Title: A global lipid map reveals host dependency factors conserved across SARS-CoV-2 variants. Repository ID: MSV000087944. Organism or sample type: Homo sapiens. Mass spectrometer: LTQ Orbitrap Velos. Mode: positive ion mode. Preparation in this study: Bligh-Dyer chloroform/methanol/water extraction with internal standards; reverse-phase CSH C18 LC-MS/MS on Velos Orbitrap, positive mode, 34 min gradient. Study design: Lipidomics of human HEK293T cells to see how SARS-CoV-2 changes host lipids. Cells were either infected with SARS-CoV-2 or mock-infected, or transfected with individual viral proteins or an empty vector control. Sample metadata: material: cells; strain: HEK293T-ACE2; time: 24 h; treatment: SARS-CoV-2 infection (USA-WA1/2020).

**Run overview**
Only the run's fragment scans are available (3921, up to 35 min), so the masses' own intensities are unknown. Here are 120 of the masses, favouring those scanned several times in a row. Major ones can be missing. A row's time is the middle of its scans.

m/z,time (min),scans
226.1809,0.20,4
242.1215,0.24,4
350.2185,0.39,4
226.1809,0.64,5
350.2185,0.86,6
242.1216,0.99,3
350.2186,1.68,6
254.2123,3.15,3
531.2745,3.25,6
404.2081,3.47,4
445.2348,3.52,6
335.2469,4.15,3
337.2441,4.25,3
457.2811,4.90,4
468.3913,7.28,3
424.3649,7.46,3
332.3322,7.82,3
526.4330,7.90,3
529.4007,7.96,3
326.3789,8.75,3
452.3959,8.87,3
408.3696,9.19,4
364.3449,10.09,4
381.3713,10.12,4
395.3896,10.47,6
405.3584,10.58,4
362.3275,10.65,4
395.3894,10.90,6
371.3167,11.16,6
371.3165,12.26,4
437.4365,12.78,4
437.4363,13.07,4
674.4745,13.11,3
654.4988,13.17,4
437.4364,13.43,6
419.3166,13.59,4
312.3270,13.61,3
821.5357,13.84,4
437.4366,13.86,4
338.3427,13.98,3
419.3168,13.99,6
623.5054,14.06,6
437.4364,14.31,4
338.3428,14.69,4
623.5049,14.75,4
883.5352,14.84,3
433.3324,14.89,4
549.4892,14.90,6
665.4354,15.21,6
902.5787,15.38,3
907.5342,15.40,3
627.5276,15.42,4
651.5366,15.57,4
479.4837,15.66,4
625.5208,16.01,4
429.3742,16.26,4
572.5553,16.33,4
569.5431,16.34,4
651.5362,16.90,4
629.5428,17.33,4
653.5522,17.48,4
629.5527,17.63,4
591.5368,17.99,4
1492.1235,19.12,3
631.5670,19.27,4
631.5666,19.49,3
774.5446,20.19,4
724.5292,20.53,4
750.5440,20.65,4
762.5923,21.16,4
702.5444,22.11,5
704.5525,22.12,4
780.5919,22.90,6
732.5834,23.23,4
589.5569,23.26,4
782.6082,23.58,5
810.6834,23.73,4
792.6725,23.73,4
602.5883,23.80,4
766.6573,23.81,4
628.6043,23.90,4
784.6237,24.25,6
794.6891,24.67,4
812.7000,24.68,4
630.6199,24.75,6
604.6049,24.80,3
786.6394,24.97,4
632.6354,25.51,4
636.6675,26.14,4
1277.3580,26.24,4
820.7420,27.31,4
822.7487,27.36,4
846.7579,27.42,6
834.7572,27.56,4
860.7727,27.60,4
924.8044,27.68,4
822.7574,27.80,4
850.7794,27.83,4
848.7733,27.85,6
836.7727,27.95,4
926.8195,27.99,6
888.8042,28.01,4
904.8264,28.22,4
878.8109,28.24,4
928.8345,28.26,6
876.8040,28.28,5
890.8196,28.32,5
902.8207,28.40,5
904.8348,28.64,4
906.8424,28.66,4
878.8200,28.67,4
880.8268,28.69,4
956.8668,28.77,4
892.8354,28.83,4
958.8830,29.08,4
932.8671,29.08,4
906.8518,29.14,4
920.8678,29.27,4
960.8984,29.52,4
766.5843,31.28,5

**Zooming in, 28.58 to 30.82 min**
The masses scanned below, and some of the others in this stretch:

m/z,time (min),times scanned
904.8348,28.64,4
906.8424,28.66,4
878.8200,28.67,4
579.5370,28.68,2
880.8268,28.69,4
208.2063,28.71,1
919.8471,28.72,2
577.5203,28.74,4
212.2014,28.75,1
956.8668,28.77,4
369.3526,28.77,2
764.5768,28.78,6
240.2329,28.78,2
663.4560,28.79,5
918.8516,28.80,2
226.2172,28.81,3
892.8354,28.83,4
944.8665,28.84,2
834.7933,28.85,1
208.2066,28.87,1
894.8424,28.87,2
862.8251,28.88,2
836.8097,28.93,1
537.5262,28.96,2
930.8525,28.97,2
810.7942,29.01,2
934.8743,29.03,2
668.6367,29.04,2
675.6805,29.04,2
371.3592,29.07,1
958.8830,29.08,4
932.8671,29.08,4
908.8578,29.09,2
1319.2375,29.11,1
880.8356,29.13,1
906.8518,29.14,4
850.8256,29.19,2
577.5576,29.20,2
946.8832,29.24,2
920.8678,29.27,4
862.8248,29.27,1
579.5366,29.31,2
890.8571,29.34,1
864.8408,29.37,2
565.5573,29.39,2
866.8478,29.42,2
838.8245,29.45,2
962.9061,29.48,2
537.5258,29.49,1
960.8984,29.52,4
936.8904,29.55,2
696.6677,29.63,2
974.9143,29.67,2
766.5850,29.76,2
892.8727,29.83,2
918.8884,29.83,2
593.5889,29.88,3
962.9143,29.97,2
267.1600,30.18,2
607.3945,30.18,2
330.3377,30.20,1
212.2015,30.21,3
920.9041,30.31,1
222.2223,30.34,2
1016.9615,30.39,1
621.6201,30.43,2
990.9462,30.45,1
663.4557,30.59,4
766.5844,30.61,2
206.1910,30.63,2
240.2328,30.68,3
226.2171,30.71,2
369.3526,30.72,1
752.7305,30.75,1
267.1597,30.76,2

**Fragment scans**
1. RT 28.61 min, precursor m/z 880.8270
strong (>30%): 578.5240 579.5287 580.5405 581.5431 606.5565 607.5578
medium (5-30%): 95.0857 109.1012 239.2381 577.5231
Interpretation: Ion formula probably C55H108NO6+. What was isolated is the M+2 isotope of that ion.

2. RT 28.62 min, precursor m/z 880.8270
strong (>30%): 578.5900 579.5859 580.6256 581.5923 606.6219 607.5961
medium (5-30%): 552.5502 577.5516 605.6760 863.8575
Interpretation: Ion formula probably C55H108NO6+. What was isolated is the M+2 isotope of that ion.

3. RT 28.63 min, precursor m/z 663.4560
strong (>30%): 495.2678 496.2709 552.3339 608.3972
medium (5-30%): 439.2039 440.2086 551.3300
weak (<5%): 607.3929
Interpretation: Likely Tris(2,4-di-tert-butylphenyl)phosphate, CC(C)(C)c1ccc(OP(=O)(Oc2ccc(C(C)(C)C)cc2C(C)(C)C)Oc2ccc(C(C)(C)C)cc2C(C)(C)C)c(C(C)(C)C)c1 (C42H63O4P, [M+H]+).

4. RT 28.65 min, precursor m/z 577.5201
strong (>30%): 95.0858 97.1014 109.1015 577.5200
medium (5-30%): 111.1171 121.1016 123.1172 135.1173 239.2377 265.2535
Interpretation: Composition C37H69O4+; not identified further. Class: Glycerolipids.
Peaks: 95.0858: C7H11+; 97.1014: C7H13+; 109.1015: C8H13+; 111.1171: C8H15+; 121.1016: C9H13+; 123.1172: C9H15+; 135.1173: C10H15+; 239.2377: C16H31O+; 265.2535: C18H33O+; 577.5200: C37H69O4+ (precursor)

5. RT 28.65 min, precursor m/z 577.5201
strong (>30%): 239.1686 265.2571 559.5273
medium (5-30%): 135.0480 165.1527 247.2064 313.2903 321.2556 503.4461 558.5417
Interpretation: Ion formula probably C37H69O4+. Much of the strong signal is not assigned to this ion.

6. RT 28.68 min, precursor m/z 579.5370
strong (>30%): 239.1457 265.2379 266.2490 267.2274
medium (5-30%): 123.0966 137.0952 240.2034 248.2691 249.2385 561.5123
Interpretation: Composition C37H71O4+; not identified further. A better scan would help confirm this. Much of the strong signal is not assigned to this ion.

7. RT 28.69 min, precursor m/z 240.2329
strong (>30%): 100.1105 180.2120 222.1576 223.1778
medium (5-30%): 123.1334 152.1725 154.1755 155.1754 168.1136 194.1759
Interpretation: Ion formula probably C15H30NO+. Much of the strong signal is not assigned to this ion.

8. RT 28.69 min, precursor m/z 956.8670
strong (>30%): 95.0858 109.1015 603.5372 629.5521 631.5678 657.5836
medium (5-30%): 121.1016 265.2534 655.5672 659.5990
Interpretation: triacylglycerol; TG 58:4; C61H110O6; [M+NH4]+.
Peaks: 95.0858: C7H11+; 109.1015: C8H13+; 121.1016: C9H13+; 265.2534: C18H33O+; 603.5372: C39H71O4+; 629.5521: C41H73O4+; 631.5678: C41H75O4+; 655.5672: C43H75O4+; 657.5836: C43H77O4+; 659.5990: C43H79O4+

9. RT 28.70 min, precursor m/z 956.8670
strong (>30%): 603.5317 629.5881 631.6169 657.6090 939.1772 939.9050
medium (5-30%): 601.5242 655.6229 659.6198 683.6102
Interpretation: Composition C61H114NO6+; not identified further.

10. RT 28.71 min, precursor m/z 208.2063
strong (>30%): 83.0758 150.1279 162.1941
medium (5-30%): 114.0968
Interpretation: Ion formula probably C14H26N+. Much of the strong signal is not assigned to this ion.

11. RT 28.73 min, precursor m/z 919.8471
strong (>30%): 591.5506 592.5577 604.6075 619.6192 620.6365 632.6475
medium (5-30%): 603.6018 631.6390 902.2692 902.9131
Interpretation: Ion formula probably C57H111N2O6+. Another ion of the same compound would help confirm this.
Peaks: 620.6365: C41H82NO2+; 631.6390: C43H83O2+

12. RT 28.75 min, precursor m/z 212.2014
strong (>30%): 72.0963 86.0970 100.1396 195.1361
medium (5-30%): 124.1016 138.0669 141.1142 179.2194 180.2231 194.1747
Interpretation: Ion formula probably C13H26NO+. Much of the strong signal is not assigned to this ion.

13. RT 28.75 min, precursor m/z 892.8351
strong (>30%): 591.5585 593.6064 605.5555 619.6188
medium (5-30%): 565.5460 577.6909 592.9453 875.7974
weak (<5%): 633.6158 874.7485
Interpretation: Composition C56H110NO6+; not identified further.

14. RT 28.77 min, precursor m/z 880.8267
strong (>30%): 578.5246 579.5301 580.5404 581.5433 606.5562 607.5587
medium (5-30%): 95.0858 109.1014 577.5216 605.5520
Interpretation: Composition C55H108NO6+; not identified further. What was isolated is the M+2 isotope of that ion.

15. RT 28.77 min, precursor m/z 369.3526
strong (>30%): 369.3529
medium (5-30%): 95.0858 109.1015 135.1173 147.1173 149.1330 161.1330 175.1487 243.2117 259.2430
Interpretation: Composition C27H45+; not identified further. Class: Steroids and steroid derivatives.
Peaks: 95.0858: C7H11+; 109.1015: C8H13+; 135.1173: C10H15+; 147.1173: C11H15+; 149.1330: C11H17+; 161.1330: C12H17+; 175.1487: C13H19+; 243.2117: C18H27+; 259.2430: C19H31+; 369.3529: C27H45+ (precursor)

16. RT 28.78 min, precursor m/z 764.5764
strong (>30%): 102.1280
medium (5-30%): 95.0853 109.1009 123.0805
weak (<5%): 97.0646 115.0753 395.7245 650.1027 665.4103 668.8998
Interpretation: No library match. Formula: undetermined. Fragments with one fitting formula: 109.1009 C8H13+, 102.1280 C6H16N+, 95.0853 C7H11+.

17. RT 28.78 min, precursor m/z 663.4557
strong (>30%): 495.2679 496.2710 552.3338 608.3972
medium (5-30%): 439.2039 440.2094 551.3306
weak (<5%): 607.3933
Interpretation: Likely Tris(2,4-di-tert-butylphenyl)phosphate, CC(C)(C)c1ccc(OP(=O)(Oc2ccc(C(C)(C)C)cc2C(C)(C)C)Oc2ccc(C(C)(C)C)cc2C(C)(C)C)c(C(C)(C)C)c1 (C42H63O4P, [M+H]+).

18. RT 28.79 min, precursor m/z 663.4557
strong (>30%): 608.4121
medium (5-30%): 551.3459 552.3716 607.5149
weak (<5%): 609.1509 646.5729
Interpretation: Composition C42H64O4P+; not identified further. A better scan would help confirm this.

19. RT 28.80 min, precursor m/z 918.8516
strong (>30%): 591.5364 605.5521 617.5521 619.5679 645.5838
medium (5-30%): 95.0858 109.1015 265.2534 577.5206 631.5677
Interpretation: Level 3: TG 55:2 | C58H108O6 | [M+NH4]+. Sum composition; the individual chains are not resolved.
Peaks: 95.0858: C7H11+; 109.1015: C8H13+; 265.2534: C18H33O+; 577.5206: C37H69O4+; 591.5364: C38H71O4+; 605.5521: C39H73O4+; 617.5521: C40H73O4+; 619.5679: C40H75O4+; 631.5677: C41H75O4+; 645.5838: C42H77O4+

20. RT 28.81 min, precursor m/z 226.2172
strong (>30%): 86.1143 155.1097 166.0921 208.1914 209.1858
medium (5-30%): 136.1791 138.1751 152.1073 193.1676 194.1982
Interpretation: Ion formula probably C14H28NO+. A better scan would help confirm this. Much of the strong signal is not assigned to this ion.

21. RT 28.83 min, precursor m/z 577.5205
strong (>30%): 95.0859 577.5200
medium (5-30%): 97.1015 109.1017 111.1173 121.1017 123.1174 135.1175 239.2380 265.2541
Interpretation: Composition C37H69O4+; not identified further. Class: Glycerolipids.
Peaks: 95.0859: C7H11+; 97.1015: C7H13+; 109.1017: C8H13+; 111.1173: C8H15+; 121.1017: C9H13+; 123.1174: C9H15+; 135.1175: C10H15+; 239.2380: C16H31O+; 265.2541: C18H33O+; 577.5200: C37H69O4+ (precursor)

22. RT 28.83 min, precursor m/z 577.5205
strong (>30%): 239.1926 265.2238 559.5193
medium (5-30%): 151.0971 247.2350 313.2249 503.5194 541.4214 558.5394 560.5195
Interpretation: Ion formula probably C37H69O4+. Much of the strong signal is not assigned to this ion.

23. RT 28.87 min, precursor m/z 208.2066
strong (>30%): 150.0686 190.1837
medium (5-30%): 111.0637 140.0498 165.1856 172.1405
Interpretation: Ion formula probably C14H26N+. Much of the strong signal is not assigned to this ion.

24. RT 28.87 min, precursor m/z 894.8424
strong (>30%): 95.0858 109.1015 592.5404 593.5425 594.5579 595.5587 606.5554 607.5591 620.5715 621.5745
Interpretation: Composition C56H110NO6+; not identified further. What was isolated is the M+2 isotope of that ion.

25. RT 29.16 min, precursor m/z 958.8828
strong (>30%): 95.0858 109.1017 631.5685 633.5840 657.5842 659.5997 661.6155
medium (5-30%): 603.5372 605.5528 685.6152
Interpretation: Lipid: TG 58:3 (C61H112O6, [M+NH4]+). Sum composition; the individual chains are not resolved.
Peaks: 95.0858: C7H11+; 109.1017: C8H13+; 603.5372: C39H71O4+; 605.5528: C39H73O4+; 631.5685: C41H75O4+; 633.5840: C41H77O4+; 657.5842: C43H77O4+; 659.5997: C43H79O4+; 661.6155: C43H81O4+; 685.6152: C45H81O4+

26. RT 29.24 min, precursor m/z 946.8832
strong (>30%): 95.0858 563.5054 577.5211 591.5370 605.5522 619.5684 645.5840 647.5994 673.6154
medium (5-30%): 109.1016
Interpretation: Lipid: TG 57:2 (C60H112O6, [M+NH4]+). Sum composition; the individual chains are not resolved.
Peaks: 95.0858: C7H11+; 109.1016: C8H13+; 563.5054: C36H67O4+; 577.5211: C37H69O4+; 591.5370: C38H71O4+; 605.5522: C39H73O4+; 619.5684: C40H75O4+; 645.5840: C42H77O4+; 647.5994: C42H79O4+; 673.6154: C44H81O4+

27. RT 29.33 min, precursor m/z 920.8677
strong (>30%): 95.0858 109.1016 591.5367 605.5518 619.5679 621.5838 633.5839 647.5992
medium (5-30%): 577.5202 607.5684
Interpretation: triacylglycerol; TG 55:1; C58H110O6; [M+NH4]+. Only the total of carbons and double bonds is known.
Peaks: 95.0858: C7H11+; 109.1016: C8H13+; 577.5202: C37H69O4+; 591.5367: C38H71O4+; 605.5518: C39H73O4+; 607.5684: C39H75O4+; 619.5679: C40H75O4+; 621.5838: C40H77O4+; 633.5839: C41H77O4+; 647.5992: C42H79O4+

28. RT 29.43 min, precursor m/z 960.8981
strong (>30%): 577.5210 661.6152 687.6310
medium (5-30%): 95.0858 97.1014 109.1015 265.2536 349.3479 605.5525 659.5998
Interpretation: Level 3: TG 58:2 | C61H114O6 | [M+NH4]+. Only the total of carbons and double bonds is known.
Peaks: 95.0858: C7H11+; 97.1014: C7H13+; 109.1015: C8H13+; 265.2536: C18H33O+; 349.3479: C24H45O+; 577.5210: C37H69O4+; 605.5525: C39H73O4+; 659.5998: C43H79O4+; 661.6152: C43H81O4+; 687.6310: C45H83O4+

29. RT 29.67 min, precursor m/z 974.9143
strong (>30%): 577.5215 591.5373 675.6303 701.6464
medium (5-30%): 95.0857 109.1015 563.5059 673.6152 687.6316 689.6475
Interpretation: [M+NH4]+ of TG 59:2, C62H116O6 (rule-based lipid annotation).
Peaks: 95.0857: C7H11+; 109.1015: C8H13+; 563.5059: C36H67O4+; 577.5215: C37H69O4+; 591.5373: C38H71O4+; 673.6152: C44H81O4+; 675.6303: C44H83O4+; 687.6316: C45H83O4+; 689.6475: C45H85O4+; 701.6464: C46H85O4+

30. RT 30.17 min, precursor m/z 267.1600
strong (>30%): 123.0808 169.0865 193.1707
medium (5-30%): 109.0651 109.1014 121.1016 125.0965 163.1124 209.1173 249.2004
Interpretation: Likely formula C15H22O4 ([M+H]+, ion C15H23O4+).
Peaks: 109.0651: C7H9O+; 109.1014: C8H13+; 121.1016: C9H13+; 123.0808: C8H11O+; 125.0965: C8H13O+; 163.1124: C11H15O+; 169.0865: C9H13O3+ loss of C6H10O; 209.1173: C12H17O3+ loss of C3H6O

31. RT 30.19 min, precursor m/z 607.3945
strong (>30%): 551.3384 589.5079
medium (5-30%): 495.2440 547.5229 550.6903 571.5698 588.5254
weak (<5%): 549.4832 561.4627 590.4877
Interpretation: Ion formula probably C38H56O4P+. A better scan would help confirm this.

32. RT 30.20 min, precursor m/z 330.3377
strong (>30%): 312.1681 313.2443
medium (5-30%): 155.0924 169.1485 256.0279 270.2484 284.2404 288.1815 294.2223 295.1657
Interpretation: Ion formula probably C20H44NO2+. Much of the strong signal is not assigned to this ion.

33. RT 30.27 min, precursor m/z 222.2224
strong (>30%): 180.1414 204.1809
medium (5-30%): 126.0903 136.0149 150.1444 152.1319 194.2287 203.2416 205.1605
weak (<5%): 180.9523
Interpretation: Ion formula probably C15H28N+. A better scan would help confirm this. Much of the strong signal is not assigned to this ion.

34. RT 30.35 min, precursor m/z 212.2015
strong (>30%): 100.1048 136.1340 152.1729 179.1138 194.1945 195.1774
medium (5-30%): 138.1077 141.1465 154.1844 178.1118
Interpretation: Ion formula probably C13H26NO+. Much of the strong signal is not assigned to this ion.

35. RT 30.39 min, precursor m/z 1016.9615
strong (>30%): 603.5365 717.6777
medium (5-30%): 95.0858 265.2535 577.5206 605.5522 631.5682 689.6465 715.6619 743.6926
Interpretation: Level 3: TG 62:2 | C65H122O6 | [M+NH4]+.
Peaks: 95.0858: C7H11+; 265.2535: C18H33O+; 577.5206: C37H69O4+; 603.5365: C39H71O4+; 605.5522: C39H73O4+; 631.5682: C41H75O4+; 689.6465: C45H85O4+; 715.6619: C47H87O4+; 717.6777: C47H89O4+; 743.6926: C49H91O4+

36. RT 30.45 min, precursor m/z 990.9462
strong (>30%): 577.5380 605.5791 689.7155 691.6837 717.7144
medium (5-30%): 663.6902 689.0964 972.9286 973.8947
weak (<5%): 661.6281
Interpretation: Ion formula probably C63H124NO6+.

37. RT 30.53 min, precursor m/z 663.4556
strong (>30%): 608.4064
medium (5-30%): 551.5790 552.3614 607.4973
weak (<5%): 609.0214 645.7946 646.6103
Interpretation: Composition C42H64O4P+; not identified further. A better scan would help confirm this. Much of the strong signal is not assigned to this ion.

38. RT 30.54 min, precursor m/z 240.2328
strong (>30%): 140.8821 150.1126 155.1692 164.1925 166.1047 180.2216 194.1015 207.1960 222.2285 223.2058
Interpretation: Ion formula probably C15H30NO+. Much of the strong signal is not assigned to this ion.

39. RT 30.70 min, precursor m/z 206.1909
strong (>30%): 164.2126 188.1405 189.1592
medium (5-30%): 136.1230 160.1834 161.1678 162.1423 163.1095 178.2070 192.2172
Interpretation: Ion formula probably C14H24N+. A better scan would help confirm this. Much of the strong signal is not assigned to this ion.

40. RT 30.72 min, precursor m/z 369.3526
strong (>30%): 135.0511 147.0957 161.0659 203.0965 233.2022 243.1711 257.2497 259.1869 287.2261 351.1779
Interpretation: Composition C27H45+; not identified further. A better scan would help confirm this. Much of the strong signal is not assigned to this ion.

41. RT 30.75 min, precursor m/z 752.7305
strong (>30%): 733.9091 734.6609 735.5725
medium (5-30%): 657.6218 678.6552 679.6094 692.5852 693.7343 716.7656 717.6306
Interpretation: Ion formula probably C51H94NO2+.

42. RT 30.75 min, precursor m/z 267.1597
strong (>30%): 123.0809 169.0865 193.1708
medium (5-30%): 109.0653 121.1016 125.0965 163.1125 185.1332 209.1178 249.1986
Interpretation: Likely formula C15H22O4 ([M+H]+, ion C15H23O4+).
Peaks: 109.0653: C7H9O+; 121.1016: C9H13+; 123.0809: C8H11O+; 125.0965: C8H13O+; 163.1125: C11H15O+; 169.0865: C9H13O3+ loss of C6H10O; 185.1332: C14H17+; 209.1178: C12H17O3+ loss of C3H6O

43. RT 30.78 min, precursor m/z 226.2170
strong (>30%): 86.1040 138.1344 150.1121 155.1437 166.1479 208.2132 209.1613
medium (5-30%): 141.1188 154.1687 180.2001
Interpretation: Ion formula probably C14H28NO+. A better scan would help confirm this. Much of the strong signal is not assigned to this ion.

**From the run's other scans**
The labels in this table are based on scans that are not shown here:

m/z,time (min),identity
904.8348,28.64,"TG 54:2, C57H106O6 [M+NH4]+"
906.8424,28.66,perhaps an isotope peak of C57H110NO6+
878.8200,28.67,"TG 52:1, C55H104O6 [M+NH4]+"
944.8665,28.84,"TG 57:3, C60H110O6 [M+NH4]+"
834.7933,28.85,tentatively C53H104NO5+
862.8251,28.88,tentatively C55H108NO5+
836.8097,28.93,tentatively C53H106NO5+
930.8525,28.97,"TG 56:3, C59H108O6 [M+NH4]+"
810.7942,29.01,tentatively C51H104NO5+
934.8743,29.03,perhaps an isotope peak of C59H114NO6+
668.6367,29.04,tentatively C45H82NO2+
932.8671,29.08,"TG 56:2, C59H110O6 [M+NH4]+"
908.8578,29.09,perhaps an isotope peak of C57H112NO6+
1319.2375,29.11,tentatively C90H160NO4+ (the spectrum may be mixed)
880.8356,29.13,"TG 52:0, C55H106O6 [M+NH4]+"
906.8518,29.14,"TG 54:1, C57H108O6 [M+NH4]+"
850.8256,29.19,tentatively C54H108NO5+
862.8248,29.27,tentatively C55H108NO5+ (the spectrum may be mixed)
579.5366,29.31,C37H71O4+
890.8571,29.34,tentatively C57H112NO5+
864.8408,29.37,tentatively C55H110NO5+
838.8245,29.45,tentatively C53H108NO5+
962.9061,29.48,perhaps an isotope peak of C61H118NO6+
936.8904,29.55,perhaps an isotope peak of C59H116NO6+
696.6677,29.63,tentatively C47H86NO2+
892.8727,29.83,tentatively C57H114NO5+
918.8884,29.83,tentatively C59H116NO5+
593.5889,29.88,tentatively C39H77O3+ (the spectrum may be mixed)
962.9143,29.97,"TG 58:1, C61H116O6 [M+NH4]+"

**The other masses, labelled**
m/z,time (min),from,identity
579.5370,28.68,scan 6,probably C37H71O4+ (the spectrum may be mixed)
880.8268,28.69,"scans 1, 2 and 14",perhaps an isotope peak of C55H108NO6+
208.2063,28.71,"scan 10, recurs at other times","tentatively C14H26N+ (the spectrum may be mixed) (perhaps background, or a peak's tail)"
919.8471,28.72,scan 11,tentatively C57H111N2O6+
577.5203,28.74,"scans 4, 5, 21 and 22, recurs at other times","C37H69O4+ (perhaps background, or a peak's tail)"
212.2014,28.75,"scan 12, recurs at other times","tentatively C13H26NO+ (the spectrum may be mixed) (perhaps background, or a peak's tail)"
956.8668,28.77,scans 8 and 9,"TG 58:4, C61H110O6 [M+NH4]+"
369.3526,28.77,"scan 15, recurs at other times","C27H45+ (perhaps background, or a peak's tail)"
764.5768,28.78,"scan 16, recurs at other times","unknown (perhaps background, or a peak's tail)"
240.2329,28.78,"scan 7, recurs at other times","tentatively C15H30NO+ (the spectrum may be mixed) (perhaps background, or a peak's tail)"
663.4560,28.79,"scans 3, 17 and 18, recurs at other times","likely Tris(2,4-di-tert-butylphenyl)phosphate, C42H63O4P [M+H]+, usually a lab contaminant (perhaps background, or a peak's tail)"
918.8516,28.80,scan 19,"TG 55:2, C58H108O6 [M+NH4]+"
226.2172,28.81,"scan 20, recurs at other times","tentatively C14H28NO+ (the spectrum may be mixed) (perhaps background, or a peak's tail)"
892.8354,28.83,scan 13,probably C56H110NO6+
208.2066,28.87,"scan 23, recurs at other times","tentatively C14H26N+ (the spectrum may be mixed) (perhaps background, or a peak's tail)"
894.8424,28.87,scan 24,perhaps an isotope peak of C56H110NO6+
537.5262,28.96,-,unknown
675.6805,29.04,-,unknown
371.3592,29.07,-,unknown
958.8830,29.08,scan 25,"TG 58:3, C61H112O6 [M+NH4]+"
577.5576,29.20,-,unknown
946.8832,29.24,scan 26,"TG 57:2, C60H112O6 [M+NH4]+"
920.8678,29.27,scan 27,"TG 55:1, C58H110O6 [M+NH4]+"
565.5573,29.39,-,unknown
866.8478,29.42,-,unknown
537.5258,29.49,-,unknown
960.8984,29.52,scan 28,"TG 58:2, C61H114O6 [M+NH4]+"
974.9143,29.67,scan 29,"TG 59:2, C62H116O6 [M+NH4]+"
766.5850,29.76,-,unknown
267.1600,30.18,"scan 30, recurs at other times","probably C15H22O4 [M+H]+ (perhaps background, or a peak's tail)"
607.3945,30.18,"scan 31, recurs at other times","tentatively C38H56O4P+ (perhaps background, or a peak's tail)"
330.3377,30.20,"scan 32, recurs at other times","tentatively C20H44NO2+ (the spectrum may be mixed) (perhaps background, or a peak's tail)"
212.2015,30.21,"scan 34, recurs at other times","tentatively C13H26NO+ (the spectrum may be mixed) (perhaps background, or a peak's tail)"
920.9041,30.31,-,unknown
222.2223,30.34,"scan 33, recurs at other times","tentatively C15H28N+ (the spectrum may be mixed) (perhaps background, or a peak's tail)"
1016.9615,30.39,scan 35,"TG 62:2, C65H122O6 [M+NH4]+"
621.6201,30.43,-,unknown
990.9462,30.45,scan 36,tentatively C63H124NO6+
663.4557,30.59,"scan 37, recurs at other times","probably C42H64O4P+ (the spectrum may be mixed) (perhaps background, or a peak's tail)"
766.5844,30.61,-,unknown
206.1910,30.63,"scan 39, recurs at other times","tentatively C14H24N+ (the spectrum may be mixed) (perhaps background, or a peak's tail)"
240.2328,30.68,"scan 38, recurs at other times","tentatively C15H30NO+ (the spectrum may be mixed) (perhaps background, or a peak's tail)"
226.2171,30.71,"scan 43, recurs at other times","tentatively C14H28NO+ (the spectrum may be mixed) (perhaps background, or a peak's tail)"
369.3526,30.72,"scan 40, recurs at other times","probably C27H45+ (the spectrum may be mixed) (perhaps background, or a peak's tail)"
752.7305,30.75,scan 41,tentatively C51H94NO2+
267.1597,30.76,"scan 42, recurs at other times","probably C15H22O4 [M+H]+ (perhaps background, or a peak's tail)"